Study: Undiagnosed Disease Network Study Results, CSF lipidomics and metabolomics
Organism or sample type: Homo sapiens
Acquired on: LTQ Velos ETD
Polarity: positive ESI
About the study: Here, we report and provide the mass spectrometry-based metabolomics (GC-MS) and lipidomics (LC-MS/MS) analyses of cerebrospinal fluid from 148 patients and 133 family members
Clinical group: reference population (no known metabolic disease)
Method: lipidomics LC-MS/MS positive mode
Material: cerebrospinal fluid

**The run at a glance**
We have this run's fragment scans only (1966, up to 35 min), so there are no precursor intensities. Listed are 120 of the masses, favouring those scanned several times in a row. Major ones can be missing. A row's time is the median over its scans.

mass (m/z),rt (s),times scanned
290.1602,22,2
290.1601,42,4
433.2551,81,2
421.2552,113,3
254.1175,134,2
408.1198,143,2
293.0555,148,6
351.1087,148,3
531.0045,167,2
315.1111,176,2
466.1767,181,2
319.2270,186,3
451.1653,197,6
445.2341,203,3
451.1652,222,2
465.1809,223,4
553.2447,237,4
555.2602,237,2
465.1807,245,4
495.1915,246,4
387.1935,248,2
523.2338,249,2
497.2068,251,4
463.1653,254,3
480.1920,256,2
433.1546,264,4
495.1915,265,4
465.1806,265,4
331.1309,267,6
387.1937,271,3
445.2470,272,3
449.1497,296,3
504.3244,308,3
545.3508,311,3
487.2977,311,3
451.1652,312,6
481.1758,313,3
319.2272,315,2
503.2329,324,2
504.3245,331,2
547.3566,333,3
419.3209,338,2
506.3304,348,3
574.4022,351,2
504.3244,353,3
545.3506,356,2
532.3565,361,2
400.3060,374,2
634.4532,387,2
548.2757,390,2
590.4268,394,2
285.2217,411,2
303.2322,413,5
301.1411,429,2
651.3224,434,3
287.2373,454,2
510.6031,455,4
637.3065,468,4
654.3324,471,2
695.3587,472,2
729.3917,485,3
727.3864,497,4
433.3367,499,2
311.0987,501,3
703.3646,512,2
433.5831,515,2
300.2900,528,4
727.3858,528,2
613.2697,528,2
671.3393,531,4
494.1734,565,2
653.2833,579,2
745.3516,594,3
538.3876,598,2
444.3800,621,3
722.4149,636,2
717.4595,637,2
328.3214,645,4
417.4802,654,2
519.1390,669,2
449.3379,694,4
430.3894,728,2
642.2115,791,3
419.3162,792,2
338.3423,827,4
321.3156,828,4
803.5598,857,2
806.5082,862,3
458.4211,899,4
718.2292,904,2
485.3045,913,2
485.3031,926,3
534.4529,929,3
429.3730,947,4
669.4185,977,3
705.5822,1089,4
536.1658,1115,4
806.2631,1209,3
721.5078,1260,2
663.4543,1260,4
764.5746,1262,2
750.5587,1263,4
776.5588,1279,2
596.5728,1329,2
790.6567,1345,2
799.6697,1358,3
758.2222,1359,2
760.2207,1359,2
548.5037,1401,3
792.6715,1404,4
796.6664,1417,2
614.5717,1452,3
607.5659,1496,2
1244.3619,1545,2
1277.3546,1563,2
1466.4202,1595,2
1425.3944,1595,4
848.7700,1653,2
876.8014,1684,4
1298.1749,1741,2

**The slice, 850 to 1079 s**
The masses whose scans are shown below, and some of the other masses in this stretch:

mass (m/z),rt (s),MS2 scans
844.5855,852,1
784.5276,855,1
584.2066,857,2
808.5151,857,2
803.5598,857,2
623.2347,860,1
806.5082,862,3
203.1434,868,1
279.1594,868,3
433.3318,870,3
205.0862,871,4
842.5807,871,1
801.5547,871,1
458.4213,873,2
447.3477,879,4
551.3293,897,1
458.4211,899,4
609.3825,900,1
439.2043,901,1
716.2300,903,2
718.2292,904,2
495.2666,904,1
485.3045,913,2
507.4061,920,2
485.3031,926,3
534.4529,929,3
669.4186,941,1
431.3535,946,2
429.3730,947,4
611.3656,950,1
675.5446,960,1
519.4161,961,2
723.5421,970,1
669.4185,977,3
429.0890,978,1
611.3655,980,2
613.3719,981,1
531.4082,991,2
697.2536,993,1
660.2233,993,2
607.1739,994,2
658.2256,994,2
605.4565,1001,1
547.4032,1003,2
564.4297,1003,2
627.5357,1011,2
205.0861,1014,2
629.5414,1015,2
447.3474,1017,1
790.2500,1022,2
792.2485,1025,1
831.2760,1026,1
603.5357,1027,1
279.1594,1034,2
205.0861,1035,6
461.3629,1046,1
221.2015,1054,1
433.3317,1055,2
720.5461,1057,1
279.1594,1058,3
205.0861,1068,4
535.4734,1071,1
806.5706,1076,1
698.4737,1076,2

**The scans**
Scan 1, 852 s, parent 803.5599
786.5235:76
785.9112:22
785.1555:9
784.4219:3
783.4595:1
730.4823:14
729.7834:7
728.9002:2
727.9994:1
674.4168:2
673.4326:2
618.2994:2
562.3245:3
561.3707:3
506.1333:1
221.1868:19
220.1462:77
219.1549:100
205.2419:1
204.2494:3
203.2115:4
Best ion formula, uncertain: C48H73N4O6+. What was isolated is the M+2 isotope of that ion.

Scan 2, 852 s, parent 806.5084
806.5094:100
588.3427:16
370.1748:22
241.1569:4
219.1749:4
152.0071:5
[M+Na]+ of C48H69N3O6; a weak lead is CC(C)Cc1cc(Cn2c(=O)n(Cc3cc(CC(C)C)c(O)c(C(C)(C)C)c3)c(=O)n(Cc3cc(CC(C)C)c(O)c(C(C)(C)C)c3)c2=O)cc(C(C)(C)C)c1O or something close to it. Confidence 0.51. Class: Benzene and substituted derivatives.
Annotated peaks:
- m/z 152.0071 C3H3N3NaO3+
- m/z 219.1749 C15H23O+
- m/z 241.1569 C15H22NaO+
- m/z 370.1748 C18H25N3NaO4+
- m/z 806.5094 C48H69N3NaO6+ (precursor)

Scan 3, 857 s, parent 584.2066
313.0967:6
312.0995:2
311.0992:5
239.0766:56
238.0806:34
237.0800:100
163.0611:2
Tentative formulas, best first: C29H34N3O8S+ 0.15.

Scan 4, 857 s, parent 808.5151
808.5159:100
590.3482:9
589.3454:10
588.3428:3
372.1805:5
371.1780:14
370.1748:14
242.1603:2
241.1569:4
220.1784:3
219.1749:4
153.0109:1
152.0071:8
[M+Na]+ of C48H69N3O6; a weak lead is Irganox 3114, CC(C)(C)c1cc(Cn2c(=O)n(Cc3cc(C(C)(C)C)c(O)c(C(C)(C)C)c3)c(=O)n(Cc3cc(C(C)(C)C)c(O)c(C(C)(C)C)c3)c2=O)cc(C(C)(C)C)c1O or something close to it. What was isolated is the M+2 isotope of that ion. Confidence 0.51.

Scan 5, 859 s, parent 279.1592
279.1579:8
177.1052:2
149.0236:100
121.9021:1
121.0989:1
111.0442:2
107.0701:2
[M+H]+ of C16H22O4; a weak lead is Dibutyl phthalate, CCCCOC(=O)c1ccccc1C(=O)OCCCC or something close to it. Confidence 0.52. Class: Benzene and substituted derivatives.
Annotated peaks:
- m/z 149.0236 C8H5O3+
- m/z 279.1579 C16H23O4+ (precursor)

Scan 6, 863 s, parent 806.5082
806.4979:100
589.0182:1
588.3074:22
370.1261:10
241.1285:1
C48H69N3NaO6+; most likely C48H69N3O6 as [M+Na]+. No structure assigned. Confidence 0.75. Class: Benzene and substituted derivatives. A better scan would help confirm this.
Annotated peaks:
- m/z 370.1261 C18H21NNaO6+

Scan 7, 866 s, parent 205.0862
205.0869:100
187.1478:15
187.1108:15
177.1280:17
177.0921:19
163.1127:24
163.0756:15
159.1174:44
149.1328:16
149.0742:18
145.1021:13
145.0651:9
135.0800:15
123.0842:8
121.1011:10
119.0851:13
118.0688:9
Best ion formula, uncertain: C12H13O3+.

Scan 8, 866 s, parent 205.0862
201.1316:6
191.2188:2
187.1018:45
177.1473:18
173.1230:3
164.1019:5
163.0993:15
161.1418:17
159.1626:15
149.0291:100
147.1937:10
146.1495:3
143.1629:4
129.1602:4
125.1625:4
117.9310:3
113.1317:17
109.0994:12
Best ion formula, uncertain: C12H13O3+. Possibly formed in the source. Much of the strong signal is not assigned to this ion.

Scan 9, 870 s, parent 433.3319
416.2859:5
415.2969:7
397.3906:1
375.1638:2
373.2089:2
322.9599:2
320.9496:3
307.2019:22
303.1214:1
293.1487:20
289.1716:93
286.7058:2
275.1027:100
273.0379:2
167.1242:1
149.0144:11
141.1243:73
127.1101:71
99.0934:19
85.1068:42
Best ion formula, uncertain: C27H45O4+. A better scan would help confirm this. Much of the strong signal is not assigned to this ion.

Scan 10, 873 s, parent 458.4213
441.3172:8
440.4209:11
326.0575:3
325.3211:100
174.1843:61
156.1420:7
Ion formula C27H56NO4+; adduct and structure open. A better scan would help confirm this.

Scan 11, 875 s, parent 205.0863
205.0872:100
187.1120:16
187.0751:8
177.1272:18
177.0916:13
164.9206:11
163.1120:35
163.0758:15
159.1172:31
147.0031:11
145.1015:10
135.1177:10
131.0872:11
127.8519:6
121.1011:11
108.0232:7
Best ion formula, uncertain: C12H13O3+. A better scan would help confirm this.

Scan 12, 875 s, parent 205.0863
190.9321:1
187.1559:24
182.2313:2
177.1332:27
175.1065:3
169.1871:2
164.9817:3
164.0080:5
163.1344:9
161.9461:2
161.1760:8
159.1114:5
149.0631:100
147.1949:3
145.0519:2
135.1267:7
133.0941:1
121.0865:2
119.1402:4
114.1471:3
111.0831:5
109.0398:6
Best ion formula, uncertain: C12H13O3+. A better scan would help confirm this. Much of the strong signal is not assigned to this ion.

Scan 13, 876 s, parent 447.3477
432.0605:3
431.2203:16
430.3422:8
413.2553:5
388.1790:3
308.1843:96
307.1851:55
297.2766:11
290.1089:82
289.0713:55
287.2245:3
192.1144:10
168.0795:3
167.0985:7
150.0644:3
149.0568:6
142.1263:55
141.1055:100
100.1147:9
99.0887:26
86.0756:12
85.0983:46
Best ion formula, uncertain: C28H47O4+. A better scan would help confirm this. Much of the strong signal is not assigned to this ion.

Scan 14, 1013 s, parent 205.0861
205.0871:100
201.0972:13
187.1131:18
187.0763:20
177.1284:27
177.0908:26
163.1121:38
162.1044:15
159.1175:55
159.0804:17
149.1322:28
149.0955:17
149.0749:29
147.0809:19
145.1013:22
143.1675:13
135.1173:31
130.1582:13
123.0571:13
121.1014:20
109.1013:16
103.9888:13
Best ion formula, uncertain: C12H13O3+.

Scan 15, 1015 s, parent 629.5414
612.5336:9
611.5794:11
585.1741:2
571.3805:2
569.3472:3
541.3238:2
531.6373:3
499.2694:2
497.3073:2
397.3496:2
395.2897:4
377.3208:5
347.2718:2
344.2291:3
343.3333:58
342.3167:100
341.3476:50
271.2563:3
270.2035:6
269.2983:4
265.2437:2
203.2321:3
Best ion formula, uncertain: C41H71O4+. What was isolated is the M+2 isotope of that ion.

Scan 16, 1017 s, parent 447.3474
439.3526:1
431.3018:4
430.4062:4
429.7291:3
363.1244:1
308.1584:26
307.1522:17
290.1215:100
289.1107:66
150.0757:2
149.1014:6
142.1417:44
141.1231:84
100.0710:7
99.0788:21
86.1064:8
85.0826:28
Best ion formula, uncertain: C28H47O4+. A better scan would help confirm this. Much of the strong signal is not assigned to this ion.

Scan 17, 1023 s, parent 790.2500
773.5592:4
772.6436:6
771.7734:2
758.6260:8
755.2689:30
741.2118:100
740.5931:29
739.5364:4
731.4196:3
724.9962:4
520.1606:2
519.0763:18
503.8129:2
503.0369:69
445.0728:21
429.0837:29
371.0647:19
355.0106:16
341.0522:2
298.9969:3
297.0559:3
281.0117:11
Reads as siloxane background ion. A better scan would help confirm this. Confidence 0.93.

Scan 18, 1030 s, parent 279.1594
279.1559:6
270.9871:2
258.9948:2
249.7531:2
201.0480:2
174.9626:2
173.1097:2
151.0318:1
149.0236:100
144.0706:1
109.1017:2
C16H23O4+; most likely C16H22O4 as [M+H]+. No structure assigned. Confidence 0.90. Class: Benzene and substituted derivatives.
Annotated peaks:
- m/z 149.0236 C8H5O3+

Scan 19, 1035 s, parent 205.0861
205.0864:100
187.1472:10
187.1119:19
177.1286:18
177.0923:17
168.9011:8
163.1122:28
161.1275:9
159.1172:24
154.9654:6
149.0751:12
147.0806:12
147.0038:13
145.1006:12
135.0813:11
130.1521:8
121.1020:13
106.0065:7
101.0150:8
Best ion formula, uncertain: C12H13O3+. A better scan would help confirm this.

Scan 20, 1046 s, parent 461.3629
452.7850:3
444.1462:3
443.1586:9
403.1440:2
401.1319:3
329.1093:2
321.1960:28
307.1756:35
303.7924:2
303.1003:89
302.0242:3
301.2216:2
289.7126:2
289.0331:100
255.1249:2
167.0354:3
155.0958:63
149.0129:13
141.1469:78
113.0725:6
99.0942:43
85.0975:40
Best ion formula, uncertain: C29H49O4+. A better scan would help confirm this. Much of the strong signal is not assigned to this ion.

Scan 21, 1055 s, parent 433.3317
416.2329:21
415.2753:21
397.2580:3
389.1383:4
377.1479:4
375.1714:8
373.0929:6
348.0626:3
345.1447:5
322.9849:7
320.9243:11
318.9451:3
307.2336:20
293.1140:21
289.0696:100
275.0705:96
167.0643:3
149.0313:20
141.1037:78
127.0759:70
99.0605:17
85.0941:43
Best ion formula, uncertain: C27H45O4+. Much of the strong signal is not assigned to this ion.

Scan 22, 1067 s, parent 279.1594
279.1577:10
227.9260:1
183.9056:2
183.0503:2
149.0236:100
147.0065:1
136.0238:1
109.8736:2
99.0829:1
C16H23O4+; most likely C16H22O4 as [M+H]+. No structure assigned. Confidence 0.88. Class: Benzene and substituted derivatives.
Annotated peaks:
- m/z 149.0236 C8H5O3+
- m/z 279.1577 C16H23O4+ (precursor)

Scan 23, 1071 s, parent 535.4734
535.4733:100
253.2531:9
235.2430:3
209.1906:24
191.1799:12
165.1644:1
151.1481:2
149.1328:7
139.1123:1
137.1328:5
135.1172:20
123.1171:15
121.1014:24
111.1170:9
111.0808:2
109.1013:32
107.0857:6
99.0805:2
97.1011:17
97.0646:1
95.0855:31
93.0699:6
Best ion formula, uncertain: C34H63O4+.
Annotated peaks:
- m/z 93.0699 C7H9+
- m/z 95.0855 C7H11+
- m/z 97.0646 C6H9O+
- m/z 97.1011 C7H13+
- m/z 99.0805 C6H11O+
- m/z 107.0857 C8H11+
- m/z 109.1013 C8H13+
- m/z 111.0808 C7H11O+
- m/z 111.1170 C8H15+
- m/z 121.1014 C9H13+
- m/z 123.1171 C9H15+
- m/z 135.1172 C10H15+
- m/z 137.1328 C10H17+
- m/z 139.1123 C9H15O+
- m/z 149.1328 C11H17+
- m/z 151.1481 C11H19+
- m/z 191.1799 C14H23+
- m/z 209.1906 C14H25O+
- m/z 235.2430 C17H31+
- m/z 253.2531 C17H33O+
- m/z 535.4733 C34H63O4+ (precursor)

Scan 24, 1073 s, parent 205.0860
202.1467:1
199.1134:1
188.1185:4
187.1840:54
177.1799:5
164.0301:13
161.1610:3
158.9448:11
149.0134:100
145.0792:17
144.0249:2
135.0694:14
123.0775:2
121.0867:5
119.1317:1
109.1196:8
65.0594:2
Best ion formula, uncertain: C12H13O3+. A better scan would help confirm this. Much of the strong signal is not assigned to this ion.

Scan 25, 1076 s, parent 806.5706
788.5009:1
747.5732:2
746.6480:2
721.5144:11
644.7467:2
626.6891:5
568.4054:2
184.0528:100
C46H81NO8P+; most likely C46H80NO8P as [M+H]+. No structure assigned. Confidence 0.80. Class: Glycerophospholipids.

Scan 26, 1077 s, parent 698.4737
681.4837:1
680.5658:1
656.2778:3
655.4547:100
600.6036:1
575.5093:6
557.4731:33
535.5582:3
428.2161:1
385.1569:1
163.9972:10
C36H70NNaO8P+; most likely C36H70NO8P as [M+Na]+. No structure assigned. Confidence 0.93. Class: Glycerophospholipids. A better scan would help confirm this.

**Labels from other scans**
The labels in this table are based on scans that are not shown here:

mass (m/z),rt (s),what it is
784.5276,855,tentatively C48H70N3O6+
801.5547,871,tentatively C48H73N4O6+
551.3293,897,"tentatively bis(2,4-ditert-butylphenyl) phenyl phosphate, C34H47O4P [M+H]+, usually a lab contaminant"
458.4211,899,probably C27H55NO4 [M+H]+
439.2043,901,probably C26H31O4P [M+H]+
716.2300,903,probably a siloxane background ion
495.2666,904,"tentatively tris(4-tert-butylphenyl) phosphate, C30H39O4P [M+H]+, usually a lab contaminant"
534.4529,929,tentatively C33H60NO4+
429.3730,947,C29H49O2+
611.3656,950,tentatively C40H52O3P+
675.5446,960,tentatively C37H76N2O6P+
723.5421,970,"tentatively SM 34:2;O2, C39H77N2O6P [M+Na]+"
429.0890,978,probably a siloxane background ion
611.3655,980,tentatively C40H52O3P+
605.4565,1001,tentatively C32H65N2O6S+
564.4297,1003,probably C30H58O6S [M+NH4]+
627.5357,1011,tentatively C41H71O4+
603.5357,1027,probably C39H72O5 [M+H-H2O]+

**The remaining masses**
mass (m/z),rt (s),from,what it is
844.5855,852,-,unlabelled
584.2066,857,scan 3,unlabelled
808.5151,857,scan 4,perhaps an isotope peak of C48H69N3NaO6+
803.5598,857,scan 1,perhaps an isotope peak of C48H73N4O6+
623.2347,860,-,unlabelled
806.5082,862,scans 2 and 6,"tentatively CC(C)Cc1cc(Cn2c(=O)n(Cc3cc(CC(C)C)c(O)c(C(C)(C)C)c3)c(=O)n(Cc3cc(CC(C)C)c(O)c(C(C)(C)C)c3)c2=O)cc(C(C)(C)C)c1O or an isomer, C48H69N3O6 [M+Na]+, usually a lab contaminant"
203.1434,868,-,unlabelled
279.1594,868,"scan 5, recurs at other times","tentatively Dibutyl phthalate or an isomer, C16H22O4 [M+H]+, usually a lab contaminant (perhaps background, or a peak's tail)"
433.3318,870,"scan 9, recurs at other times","tentatively C27H45O4+ (the spectrum may be mixed) (perhaps background, or a peak's tail)"
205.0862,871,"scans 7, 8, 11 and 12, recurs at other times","tentatively C12H13O3+ (perhaps background, or a peak's tail)"
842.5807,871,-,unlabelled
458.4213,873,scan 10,probably C27H56NO4+
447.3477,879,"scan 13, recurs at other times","tentatively C28H47O4+ (the spectrum may be mixed) (perhaps background, or a peak's tail)"
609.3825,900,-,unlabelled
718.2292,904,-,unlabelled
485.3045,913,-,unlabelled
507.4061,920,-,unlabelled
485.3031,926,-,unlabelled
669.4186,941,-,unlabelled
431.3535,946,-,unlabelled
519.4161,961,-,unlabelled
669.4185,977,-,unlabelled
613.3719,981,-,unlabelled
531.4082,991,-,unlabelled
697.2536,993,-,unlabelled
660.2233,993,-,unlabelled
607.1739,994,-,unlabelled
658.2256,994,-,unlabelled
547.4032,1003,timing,probably [M+H]+ of the molecule that gives 564.4297 (C30H58O6S)
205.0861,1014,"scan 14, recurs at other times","tentatively C12H13O3+ (perhaps background, or a peak's tail)"
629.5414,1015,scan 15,perhaps an isotope peak of C41H71O4+
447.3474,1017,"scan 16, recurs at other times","tentatively C28H47O4+ (the spectrum may be mixed) (perhaps background, or a peak's tail)"
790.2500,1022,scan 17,probably a siloxane background ion
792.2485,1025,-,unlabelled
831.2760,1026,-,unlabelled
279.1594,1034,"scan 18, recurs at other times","probably C16H22O4 [M+H]+ (perhaps background, or a peak's tail)"
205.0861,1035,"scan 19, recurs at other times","tentatively C12H13O3+ (perhaps background, or a peak's tail)"
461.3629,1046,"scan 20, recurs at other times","tentatively C29H49O4+ (the spectrum may be mixed) (perhaps background, or a peak's tail)"
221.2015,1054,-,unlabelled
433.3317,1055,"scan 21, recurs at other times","tentatively C27H45O4+ (the spectrum may be mixed) (perhaps background, or a peak's tail)"
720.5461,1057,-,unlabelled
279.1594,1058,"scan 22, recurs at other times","probably C16H22O4 [M+H]+ (perhaps background, or a peak's tail)"
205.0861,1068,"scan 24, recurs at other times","tentatively C12H13O3+ (the spectrum may be mixed) (perhaps background, or a peak's tail)"
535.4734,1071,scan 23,tentatively C34H63O4+
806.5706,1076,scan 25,probably C46H80NO8P [M+H]+
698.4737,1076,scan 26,probably C36H70NO8P [M+Na]+

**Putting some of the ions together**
- At 1003 s, 2 masses probably come from one molecule, C30H58O6S: 564.4297 [M+NH4]+ and 547.4032 [M+H]+.